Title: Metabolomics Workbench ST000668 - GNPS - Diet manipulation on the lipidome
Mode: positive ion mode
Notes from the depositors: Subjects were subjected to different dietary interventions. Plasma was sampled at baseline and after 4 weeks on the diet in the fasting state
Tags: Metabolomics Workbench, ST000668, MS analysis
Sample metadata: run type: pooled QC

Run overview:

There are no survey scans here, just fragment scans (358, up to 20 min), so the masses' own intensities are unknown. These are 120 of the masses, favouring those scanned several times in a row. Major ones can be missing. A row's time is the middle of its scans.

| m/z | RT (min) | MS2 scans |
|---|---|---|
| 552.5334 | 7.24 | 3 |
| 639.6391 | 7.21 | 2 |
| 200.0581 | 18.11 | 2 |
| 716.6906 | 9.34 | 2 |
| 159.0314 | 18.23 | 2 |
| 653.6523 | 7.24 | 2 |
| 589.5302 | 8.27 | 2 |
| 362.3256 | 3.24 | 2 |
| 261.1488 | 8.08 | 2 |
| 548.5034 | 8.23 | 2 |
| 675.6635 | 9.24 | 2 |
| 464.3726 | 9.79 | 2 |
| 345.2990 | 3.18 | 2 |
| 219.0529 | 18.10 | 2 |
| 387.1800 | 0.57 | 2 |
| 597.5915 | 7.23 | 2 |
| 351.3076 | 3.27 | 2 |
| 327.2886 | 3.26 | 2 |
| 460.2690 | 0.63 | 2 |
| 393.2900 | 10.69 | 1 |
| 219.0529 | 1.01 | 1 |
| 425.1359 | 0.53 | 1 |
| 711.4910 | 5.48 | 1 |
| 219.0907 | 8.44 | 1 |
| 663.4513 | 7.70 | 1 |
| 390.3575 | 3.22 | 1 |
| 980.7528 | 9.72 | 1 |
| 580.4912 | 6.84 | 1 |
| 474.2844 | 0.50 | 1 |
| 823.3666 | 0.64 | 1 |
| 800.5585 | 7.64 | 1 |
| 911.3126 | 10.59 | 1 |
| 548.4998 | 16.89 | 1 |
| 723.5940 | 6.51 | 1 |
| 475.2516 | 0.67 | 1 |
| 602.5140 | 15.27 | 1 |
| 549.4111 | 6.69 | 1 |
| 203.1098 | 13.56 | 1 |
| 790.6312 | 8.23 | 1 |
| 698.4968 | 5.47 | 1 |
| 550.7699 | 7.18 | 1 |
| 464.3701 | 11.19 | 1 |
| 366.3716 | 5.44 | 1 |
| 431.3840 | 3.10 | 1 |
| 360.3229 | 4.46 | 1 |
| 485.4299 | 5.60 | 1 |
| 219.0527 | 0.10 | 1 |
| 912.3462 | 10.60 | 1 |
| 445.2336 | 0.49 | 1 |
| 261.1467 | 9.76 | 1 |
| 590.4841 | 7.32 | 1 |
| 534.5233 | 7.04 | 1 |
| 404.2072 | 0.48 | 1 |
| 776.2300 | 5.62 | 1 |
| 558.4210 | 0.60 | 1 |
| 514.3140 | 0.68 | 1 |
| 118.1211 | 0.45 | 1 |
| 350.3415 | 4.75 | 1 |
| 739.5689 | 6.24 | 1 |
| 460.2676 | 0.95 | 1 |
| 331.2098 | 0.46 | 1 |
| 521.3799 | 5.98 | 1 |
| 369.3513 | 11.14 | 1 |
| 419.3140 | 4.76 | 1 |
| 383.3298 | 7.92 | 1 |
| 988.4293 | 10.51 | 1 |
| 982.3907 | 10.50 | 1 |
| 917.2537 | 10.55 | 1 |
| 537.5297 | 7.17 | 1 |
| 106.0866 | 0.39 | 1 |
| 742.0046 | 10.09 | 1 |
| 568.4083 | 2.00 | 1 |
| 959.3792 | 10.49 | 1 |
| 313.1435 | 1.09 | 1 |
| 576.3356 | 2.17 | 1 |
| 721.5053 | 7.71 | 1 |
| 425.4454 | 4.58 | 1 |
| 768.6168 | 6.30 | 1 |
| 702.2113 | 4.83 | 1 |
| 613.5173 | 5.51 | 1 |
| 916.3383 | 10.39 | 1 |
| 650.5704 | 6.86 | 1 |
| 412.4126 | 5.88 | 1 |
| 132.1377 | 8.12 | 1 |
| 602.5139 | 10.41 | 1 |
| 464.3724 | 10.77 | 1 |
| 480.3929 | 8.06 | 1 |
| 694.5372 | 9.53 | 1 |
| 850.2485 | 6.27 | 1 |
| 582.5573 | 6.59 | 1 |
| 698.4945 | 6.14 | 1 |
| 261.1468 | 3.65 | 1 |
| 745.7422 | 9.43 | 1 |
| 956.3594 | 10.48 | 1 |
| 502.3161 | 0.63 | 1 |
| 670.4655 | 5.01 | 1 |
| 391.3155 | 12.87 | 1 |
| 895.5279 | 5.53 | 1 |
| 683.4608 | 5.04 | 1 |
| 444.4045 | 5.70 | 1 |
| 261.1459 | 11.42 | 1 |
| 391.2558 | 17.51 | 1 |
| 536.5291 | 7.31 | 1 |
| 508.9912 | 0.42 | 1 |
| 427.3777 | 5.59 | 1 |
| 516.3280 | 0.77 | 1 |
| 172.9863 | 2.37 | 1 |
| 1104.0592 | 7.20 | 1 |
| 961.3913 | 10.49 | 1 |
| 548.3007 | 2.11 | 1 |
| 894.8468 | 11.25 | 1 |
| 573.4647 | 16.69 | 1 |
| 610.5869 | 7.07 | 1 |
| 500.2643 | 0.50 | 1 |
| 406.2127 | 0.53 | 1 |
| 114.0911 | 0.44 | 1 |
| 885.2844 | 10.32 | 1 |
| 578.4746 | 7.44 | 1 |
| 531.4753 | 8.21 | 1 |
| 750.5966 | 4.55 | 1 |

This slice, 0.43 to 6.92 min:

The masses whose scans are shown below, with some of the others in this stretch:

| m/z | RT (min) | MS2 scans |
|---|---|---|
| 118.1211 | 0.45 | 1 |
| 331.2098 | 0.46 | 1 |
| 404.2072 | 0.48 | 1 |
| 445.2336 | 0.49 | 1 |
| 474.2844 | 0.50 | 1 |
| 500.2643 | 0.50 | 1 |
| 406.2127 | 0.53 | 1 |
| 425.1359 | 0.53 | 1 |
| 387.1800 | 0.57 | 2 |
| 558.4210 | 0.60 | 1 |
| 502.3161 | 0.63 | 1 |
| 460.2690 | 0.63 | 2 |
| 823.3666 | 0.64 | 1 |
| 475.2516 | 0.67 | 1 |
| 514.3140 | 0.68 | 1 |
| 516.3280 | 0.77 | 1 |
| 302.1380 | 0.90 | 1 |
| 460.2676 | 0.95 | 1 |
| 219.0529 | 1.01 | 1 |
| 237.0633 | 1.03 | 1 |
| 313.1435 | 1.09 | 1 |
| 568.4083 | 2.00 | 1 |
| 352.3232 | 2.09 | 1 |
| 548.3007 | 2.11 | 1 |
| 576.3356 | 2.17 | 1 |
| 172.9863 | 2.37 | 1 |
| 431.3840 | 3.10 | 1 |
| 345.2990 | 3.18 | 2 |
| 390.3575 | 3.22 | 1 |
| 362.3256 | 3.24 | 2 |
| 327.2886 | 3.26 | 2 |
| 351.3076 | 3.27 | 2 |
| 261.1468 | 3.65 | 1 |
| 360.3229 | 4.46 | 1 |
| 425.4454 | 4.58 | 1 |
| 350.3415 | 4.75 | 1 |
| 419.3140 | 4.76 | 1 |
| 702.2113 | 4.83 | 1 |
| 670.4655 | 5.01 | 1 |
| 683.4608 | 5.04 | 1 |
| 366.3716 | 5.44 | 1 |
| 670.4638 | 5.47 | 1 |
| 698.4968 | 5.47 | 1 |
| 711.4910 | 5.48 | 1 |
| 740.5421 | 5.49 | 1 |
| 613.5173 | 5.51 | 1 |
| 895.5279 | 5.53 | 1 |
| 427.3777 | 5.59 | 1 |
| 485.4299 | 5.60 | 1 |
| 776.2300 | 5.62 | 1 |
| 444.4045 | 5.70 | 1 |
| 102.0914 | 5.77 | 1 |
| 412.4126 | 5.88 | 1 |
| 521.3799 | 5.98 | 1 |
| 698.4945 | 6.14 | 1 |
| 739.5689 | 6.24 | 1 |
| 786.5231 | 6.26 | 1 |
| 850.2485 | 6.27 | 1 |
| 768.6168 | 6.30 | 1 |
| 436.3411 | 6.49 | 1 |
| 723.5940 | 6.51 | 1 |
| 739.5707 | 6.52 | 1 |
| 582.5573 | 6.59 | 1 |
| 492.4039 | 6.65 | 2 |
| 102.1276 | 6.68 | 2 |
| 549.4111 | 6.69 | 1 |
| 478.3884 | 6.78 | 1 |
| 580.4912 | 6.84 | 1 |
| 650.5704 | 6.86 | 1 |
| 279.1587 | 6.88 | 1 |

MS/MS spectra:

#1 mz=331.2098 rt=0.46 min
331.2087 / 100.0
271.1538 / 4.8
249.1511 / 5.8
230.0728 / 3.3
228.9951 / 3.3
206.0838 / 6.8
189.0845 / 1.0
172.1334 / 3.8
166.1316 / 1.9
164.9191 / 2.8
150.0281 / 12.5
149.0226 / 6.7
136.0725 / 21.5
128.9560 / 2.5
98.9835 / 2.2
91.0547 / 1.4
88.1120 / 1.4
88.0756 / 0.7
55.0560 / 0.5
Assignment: Low-mass fragments fit 91.0547 C7H7+, 88.1120 C5H14N+.

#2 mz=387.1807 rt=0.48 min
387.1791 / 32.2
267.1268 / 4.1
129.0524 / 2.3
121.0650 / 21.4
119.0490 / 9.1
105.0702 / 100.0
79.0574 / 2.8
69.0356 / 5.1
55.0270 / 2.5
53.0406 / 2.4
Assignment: Tentatively Cc1ccc(C2OC3COC(c4ccc(C)cc4)OC3C(C(O)CO)O2)cc1 (C22H26O6, [M+H]+).
Possible structures for C22H26O6 [M+H]+ (probability): Cc1ccc(C2OC3COC(c4ccc(C)cc4)OC3C(C(O)CO)O2)cc1 (61%); Cc1ccc(COC2OC3COC(c4ccc(C)cc4)OC3C(O)C2O)cc1 (5%); none of these (34%)
Annotated peaks: 105.0702 C8H9+; 119.0490 C8H7O+; 121.0650 C8H9O+; 387.1791 precursor

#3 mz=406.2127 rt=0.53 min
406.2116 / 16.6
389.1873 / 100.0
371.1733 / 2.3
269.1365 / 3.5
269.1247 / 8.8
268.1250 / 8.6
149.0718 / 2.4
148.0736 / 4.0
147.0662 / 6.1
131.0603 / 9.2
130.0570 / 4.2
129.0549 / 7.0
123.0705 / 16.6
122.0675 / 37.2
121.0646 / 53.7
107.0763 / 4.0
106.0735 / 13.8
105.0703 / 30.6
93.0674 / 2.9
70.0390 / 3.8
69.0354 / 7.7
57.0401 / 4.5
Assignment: Best ion formula, uncertain: C22H30NO6+. What was isolated is the M+2 isotope of that ion.

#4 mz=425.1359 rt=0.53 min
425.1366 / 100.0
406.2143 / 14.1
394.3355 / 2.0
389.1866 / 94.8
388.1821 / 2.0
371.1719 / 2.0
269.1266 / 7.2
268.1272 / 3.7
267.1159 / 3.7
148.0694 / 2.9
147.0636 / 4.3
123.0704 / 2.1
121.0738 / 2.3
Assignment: Elutes with scan 2, and the two masses fit one molecule, C22H26O6, as [M+H]+ there and [M+K]+ here. That would make the ion C22H26KO6+.

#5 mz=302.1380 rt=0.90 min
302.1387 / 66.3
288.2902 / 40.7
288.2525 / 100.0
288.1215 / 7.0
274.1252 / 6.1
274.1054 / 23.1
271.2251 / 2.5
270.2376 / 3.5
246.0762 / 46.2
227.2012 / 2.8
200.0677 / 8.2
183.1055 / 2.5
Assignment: Best ion formula, uncertain: C17H20NO4+. Much of the strong signal is not assigned to this ion.

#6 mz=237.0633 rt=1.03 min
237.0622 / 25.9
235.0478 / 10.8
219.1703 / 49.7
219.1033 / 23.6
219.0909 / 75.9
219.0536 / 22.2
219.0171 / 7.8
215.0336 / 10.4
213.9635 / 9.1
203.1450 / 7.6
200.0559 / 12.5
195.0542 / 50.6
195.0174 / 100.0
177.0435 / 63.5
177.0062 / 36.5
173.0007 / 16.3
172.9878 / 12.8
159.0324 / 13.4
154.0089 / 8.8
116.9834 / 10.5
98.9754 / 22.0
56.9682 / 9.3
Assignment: Likely metal adduct ion.

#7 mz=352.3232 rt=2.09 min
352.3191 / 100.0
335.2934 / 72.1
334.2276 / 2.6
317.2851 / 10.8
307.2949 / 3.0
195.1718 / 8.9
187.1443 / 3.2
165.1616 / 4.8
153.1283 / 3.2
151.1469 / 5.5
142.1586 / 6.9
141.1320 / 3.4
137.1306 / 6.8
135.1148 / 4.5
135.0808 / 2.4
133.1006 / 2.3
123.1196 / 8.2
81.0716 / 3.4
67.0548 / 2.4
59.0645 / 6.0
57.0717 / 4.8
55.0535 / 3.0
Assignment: Ion formula C22H42NO2+; adduct and structure open. A better scan would help confirm this.
Annotated peaks: 55.0535 C4H7+; 142.1586 C9H20N+; 151.1469 C11H19+; 153.1283 C10H17O+; 317.2851 C22H37O+ (H2O + NH3 lost); 335.2934 C22H39O2+ (NH3 lost); 352.3191 precursor

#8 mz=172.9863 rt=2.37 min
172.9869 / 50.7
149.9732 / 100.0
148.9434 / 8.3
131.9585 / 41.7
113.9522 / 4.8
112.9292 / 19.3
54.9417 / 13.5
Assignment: Likely inorganic or metal-containing ion.

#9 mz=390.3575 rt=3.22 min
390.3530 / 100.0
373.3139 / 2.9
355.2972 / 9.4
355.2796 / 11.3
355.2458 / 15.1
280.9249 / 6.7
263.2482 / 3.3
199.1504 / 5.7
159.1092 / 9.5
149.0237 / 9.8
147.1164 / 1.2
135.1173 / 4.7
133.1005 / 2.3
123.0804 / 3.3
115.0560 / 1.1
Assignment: Low-mass fragments fit 147.1164 C11H15+, 135.1173 C10H15+.

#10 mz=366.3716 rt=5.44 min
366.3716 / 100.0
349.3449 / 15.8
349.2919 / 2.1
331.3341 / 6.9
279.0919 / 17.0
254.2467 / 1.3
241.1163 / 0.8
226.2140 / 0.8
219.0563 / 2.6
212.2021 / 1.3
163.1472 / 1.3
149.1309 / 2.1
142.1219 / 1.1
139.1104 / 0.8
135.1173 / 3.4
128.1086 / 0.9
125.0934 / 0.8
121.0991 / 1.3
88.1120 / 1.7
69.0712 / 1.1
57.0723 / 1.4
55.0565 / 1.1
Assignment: Ion formula C24H48NO+; adduct and structure open. A better scan would help confirm this.
Annotated peaks: 69.0712 C5H9+; 88.1120 C5H14N+; 135.1173 C10H15+; 139.1104 C9H15O+; 142.1219 C8H16NO+; 149.1309 C11H17+; 163.1472 C12H19+; 212.2021 C13H26NO+; 254.2467 C16H32NO+; 331.3341 C24H43+ (H2O + NH3 lost); 349.3449 C24H45O+ (NH3 lost); 366.3716 precursor

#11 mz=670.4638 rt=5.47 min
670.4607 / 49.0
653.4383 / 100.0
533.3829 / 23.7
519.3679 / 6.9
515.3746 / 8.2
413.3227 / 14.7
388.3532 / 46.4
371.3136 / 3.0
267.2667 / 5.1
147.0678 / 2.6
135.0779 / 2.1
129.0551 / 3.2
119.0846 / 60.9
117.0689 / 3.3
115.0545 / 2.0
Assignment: Likely formula C40H60O7 ([M+NH4]+, ion C40H64NO7+).
Annotated peaks: 119.0846 C9H11+; 267.2667 C18H35O+; 413.3227 C24H45O5+; 515.3746 C32H51O5+; 519.3679 C31H51O6+; 533.3829 C32H53O6+; 653.4383 C40H61O7+ (NH3 lost); 670.4607 precursor

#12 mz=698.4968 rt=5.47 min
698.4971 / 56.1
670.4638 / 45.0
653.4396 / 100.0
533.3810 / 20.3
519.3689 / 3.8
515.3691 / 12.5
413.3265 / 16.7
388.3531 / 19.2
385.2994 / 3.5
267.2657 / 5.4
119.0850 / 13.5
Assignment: Losses from the precursor: C2H4 to 670.4638, C2H7N to 653.4396. Ranked ion formulas (unconfirmed): C42H68NO7+, score 0.43.

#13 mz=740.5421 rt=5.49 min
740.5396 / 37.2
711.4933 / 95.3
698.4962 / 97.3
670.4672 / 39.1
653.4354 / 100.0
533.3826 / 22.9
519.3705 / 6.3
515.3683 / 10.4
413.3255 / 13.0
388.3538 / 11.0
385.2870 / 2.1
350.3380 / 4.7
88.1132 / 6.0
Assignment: Losses from the precursor: C3H6 to 698.4962. Low-mass fragments fit 88.1132 C5H14N+.

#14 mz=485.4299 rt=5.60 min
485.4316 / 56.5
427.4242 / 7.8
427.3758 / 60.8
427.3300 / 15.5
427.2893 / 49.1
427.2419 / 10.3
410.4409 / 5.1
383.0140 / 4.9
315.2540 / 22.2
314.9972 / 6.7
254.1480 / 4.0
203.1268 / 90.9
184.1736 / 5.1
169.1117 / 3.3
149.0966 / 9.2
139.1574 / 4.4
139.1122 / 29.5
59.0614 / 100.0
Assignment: Best ion formula, uncertain: C28H57N2O4+. Another ion of the same compound would help confirm this.
Annotated peaks: 59.0614 C2H7N2+; 139.1122 C9H15O+; 149.0966 C10H13O+; 203.1268 C10H19O4+; 315.2540 C18H35O4+; 427.3758 C26H51O4+ (C2H6N2 lost); 427.4242 C26H55N2O2+ (C2H2O2 lost); 485.4316 precursor

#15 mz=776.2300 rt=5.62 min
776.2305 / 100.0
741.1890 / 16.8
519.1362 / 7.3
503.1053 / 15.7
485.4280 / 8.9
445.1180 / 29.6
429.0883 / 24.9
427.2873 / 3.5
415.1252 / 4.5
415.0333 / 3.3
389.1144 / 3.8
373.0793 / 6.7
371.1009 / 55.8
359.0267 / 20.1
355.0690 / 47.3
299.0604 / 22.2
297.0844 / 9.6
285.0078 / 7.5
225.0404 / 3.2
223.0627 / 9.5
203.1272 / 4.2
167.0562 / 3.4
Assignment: Likely siloxane background ion.

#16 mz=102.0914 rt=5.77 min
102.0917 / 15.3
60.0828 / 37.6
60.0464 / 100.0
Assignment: Best ion formula, uncertain: C5H12NO+. Much of the strong signal is not assigned to this ion.

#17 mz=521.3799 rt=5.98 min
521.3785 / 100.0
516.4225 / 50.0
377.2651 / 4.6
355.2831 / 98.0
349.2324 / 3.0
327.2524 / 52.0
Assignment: Best ion formula, uncertain: C29H54NaO6+.
Annotated peaks: 377.2651 C21H38NaO4+; 521.3785 precursor

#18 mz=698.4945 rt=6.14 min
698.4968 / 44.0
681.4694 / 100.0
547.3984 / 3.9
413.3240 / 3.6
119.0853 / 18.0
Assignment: Best ion formula, uncertain: C42H68NO7+.
Possible structures for C42H64O7 [M+NH4]+ (probability): CCCCCCCCCCCCCCCCCC(=O)OCC(O)C1OC(c2ccc(C)c(C)c2)OC2COC(c3ccc(C)c(C)c3)OC21 (14%); none of these (86%)
Annotated peaks: 119.0853 C9H11+; 681.4694 C42H65O7+ (NH3 lost); 698.4968 precursor

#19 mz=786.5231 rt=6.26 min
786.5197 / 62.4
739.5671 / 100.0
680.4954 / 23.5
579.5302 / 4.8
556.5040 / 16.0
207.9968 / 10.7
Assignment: Best ion formula, uncertain: C40H78NNaO10P+. Another ion of the same compound would help confirm this.

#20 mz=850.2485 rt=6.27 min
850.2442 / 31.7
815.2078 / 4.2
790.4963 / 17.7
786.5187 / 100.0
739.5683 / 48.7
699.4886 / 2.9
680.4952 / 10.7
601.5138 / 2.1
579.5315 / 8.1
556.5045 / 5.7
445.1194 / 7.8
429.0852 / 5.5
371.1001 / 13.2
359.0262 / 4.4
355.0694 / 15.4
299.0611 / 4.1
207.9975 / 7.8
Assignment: Likely siloxane background ion. A better scan would help confirm this.

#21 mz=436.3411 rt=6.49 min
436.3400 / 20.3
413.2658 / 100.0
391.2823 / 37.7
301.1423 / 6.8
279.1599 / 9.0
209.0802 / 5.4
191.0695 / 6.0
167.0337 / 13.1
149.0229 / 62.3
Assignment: Likely formula C26H42O4 ([M+NH4]+, ion C26H46NO4+). A better scan would help confirm this.
Annotated peaks: 149.0229 C8H5O3+; 167.0337 C8H7O4+; 191.0695 C11H11O3+; 209.0802 C11H13O4+; 279.1599 C16H23O4+; 391.2823 C24H39O4+ (C2H7N lost); 436.3400 precursor

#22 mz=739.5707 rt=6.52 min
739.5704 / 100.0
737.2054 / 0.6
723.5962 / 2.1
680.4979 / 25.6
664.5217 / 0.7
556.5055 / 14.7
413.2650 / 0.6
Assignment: Likely formula C40H81N2O6P ([M+Na]+, ion C40H81N2NaO6P+).
Annotated peaks: 680.4979 C37H72NNaO6P+ (C3H9N lost); 739.5704 precursor

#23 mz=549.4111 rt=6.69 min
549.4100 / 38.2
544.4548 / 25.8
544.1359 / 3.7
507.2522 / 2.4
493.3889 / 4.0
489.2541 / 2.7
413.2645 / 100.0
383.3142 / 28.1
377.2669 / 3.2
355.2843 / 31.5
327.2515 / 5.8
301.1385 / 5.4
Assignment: Best ion formula, uncertain: C31H58NaO6+. Much of the strong signal is not assigned to this ion.

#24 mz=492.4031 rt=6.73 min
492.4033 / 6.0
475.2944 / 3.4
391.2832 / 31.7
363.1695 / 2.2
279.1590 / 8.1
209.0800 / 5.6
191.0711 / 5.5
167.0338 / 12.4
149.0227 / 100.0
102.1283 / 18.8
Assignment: Best ion formula, uncertain: C30H54NO4+. A better scan would help confirm this.
Annotated peaks: 149.0227 C8H5O3+; 167.0338 C8H7O4+; 191.0711 C11H11O3+; 209.0800 C11H13O4+; 279.1590 C16H23O4+; 391.2832 C24H39O4+; 492.4033 precursor

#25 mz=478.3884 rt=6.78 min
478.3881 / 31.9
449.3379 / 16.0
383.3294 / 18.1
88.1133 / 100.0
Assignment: Best ion formula, uncertain: C29H52NO4+.
Annotated peaks: 88.1133 C5H14N+; 383.3294 C27H43O+; 478.3881 precursor

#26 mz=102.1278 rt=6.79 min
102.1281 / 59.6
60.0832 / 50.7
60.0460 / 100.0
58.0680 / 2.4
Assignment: Best ion formula, uncertain: C6H16N+. Much of the strong signal is not assigned to this ion.

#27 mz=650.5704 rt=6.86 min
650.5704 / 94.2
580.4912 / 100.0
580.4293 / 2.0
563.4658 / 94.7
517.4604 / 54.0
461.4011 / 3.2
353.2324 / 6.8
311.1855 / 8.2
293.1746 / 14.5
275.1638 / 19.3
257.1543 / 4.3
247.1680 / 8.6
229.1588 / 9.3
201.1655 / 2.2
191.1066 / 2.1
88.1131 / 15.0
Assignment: Best ion formula, uncertain: C40H76NO5+.
Annotated peaks: 88.1131 C5H14N+; 229.1588 C16H21O+; 247.1680 C16H23O2+; 257.1543 C17H21O2+; 275.1638 C17H23O3+; 293.1746 C17H25O4+; 311.1855 C17H27O5+; 353.2324 C20H33O5+; 517.4604 C34H61O3+; 563.4658 C35H63O5+ (C5H13N lost); 580.4912 C35H66NO5+ (C5H10 lost); 650.5704 precursor

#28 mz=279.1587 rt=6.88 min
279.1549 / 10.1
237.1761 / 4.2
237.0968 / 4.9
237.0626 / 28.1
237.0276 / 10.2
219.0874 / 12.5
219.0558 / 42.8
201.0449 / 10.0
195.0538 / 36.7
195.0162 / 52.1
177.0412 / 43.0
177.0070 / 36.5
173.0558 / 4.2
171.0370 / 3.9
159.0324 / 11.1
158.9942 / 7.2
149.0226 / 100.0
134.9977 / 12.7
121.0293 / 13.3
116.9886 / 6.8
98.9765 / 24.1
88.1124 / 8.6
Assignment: Likely formula C16H22O4 ([M+H]+, ion C16H23O4+). Much of the strong signal is not assigned to this ion.

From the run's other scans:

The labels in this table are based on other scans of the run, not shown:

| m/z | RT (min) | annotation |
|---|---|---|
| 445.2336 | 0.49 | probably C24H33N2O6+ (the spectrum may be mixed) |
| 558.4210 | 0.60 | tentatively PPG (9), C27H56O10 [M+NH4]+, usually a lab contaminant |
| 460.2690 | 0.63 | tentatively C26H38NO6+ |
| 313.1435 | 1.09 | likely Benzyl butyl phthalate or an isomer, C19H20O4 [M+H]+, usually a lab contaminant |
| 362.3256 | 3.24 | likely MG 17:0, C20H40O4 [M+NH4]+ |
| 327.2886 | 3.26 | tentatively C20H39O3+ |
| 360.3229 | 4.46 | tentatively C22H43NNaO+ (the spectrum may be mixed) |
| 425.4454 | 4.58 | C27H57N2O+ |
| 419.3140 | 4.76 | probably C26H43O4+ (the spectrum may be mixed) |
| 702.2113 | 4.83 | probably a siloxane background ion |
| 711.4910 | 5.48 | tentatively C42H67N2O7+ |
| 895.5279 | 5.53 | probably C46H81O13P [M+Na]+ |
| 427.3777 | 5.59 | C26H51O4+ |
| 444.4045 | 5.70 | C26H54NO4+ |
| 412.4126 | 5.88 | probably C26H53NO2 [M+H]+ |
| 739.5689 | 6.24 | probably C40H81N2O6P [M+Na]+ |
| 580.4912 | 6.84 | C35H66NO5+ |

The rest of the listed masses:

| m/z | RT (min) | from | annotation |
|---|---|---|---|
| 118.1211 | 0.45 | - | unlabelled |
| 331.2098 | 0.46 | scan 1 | unlabelled |
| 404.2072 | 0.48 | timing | probably [M+NH4]+ of the molecule that gives 387.1800 (C22H26O6) |
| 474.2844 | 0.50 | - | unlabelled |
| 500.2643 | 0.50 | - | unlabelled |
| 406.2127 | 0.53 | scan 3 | perhaps an isotope peak of C22H30NO6+ |
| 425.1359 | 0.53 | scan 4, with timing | probably [M+K]+ of the molecule that gives 387.1800 (C22H26O6) |
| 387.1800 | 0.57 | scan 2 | tentatively Cc1ccc(C2OC3COC(c4ccc(C)cc4)OC3C(C(O)CO)O2)cc1, C22H26O6 [M+H]+ |
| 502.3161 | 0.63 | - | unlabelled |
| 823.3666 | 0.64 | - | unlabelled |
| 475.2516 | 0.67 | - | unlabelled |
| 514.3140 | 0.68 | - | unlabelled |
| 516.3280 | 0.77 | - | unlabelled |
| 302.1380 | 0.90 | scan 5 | tentatively C17H20NO4+ (the spectrum may be mixed) |
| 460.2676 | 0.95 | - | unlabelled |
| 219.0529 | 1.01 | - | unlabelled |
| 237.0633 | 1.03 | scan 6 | probably a metal adduct ion |
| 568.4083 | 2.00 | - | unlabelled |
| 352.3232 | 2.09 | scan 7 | probably C22H42NO2+ |
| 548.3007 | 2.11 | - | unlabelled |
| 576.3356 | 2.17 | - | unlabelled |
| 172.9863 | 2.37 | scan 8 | probably an inorganic or metal-containing ion |
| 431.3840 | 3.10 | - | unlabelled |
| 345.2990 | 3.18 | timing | probably [M+H]+ of the molecule that gives 362.3256 (likely MG 17:0) |
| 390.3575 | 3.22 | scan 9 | unlabelled |
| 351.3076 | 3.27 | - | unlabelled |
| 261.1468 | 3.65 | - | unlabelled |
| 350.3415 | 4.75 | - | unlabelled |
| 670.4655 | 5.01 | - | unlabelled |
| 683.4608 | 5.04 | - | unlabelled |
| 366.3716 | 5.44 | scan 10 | probably C24H48NO+ |
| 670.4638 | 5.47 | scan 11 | probably C40H60O7 [M+NH4]+ |
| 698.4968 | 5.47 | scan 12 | unlabelled |
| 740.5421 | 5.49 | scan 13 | unlabelled |
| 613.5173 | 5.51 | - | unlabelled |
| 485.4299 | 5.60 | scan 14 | tentatively C28H57N2O4+ |
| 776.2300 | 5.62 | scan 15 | probably a siloxane background ion |
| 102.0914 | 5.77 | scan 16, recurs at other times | tentatively C5H12NO+ (the spectrum may be mixed) (perhaps background, or a peak's tail) |
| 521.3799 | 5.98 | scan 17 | tentatively C29H54NaO6+ |
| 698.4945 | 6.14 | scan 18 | tentatively C42H68NO7+ |
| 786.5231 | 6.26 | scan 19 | tentatively C40H78NNaO10P+ |
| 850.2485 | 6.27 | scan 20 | probably a siloxane background ion |
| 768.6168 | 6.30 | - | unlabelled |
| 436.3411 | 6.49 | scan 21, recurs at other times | probably C26H42O4 [M+NH4]+ (perhaps background, or a peak's tail) |
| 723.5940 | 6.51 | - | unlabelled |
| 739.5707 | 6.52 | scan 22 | probably C40H81N2O6P [M+Na]+ |
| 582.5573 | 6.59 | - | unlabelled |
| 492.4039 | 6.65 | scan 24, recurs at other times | tentatively C30H54NO4+ (perhaps background, or a peak's tail) |
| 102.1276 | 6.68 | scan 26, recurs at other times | tentatively C6H16N+ (the spectrum may be mixed) (perhaps background, or a peak's tail) |
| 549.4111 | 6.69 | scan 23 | tentatively C31H58NaO6+ (the spectrum may be mixed) |
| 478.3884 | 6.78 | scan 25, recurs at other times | tentatively C29H52NO4+ (perhaps background, or a peak's tail) |
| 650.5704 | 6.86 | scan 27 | tentatively C40H76NO5+ |
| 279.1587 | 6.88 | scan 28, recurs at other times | probably C16H22O4 [M+H]+ (the spectrum may be mixed) (perhaps background, or a peak's tail) |

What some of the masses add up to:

- At 0.57 min, 3 masses probably come from one molecule, tentatively Cc1ccc(C2OC3COC(c4ccc(C)cc4)OC3C(C(O)CO)O2)cc1 (C22H26O6): 387.1800 [M+H]+, 404.2072 [M+NH4]+ and 425.1359 [M+K]+.
- At 3.24 min, 2 masses probably come from one molecule, likely MG 17:0 (C20H40O4): 362.3256 [M+NH4]+ and 345.2990 [M+H]+.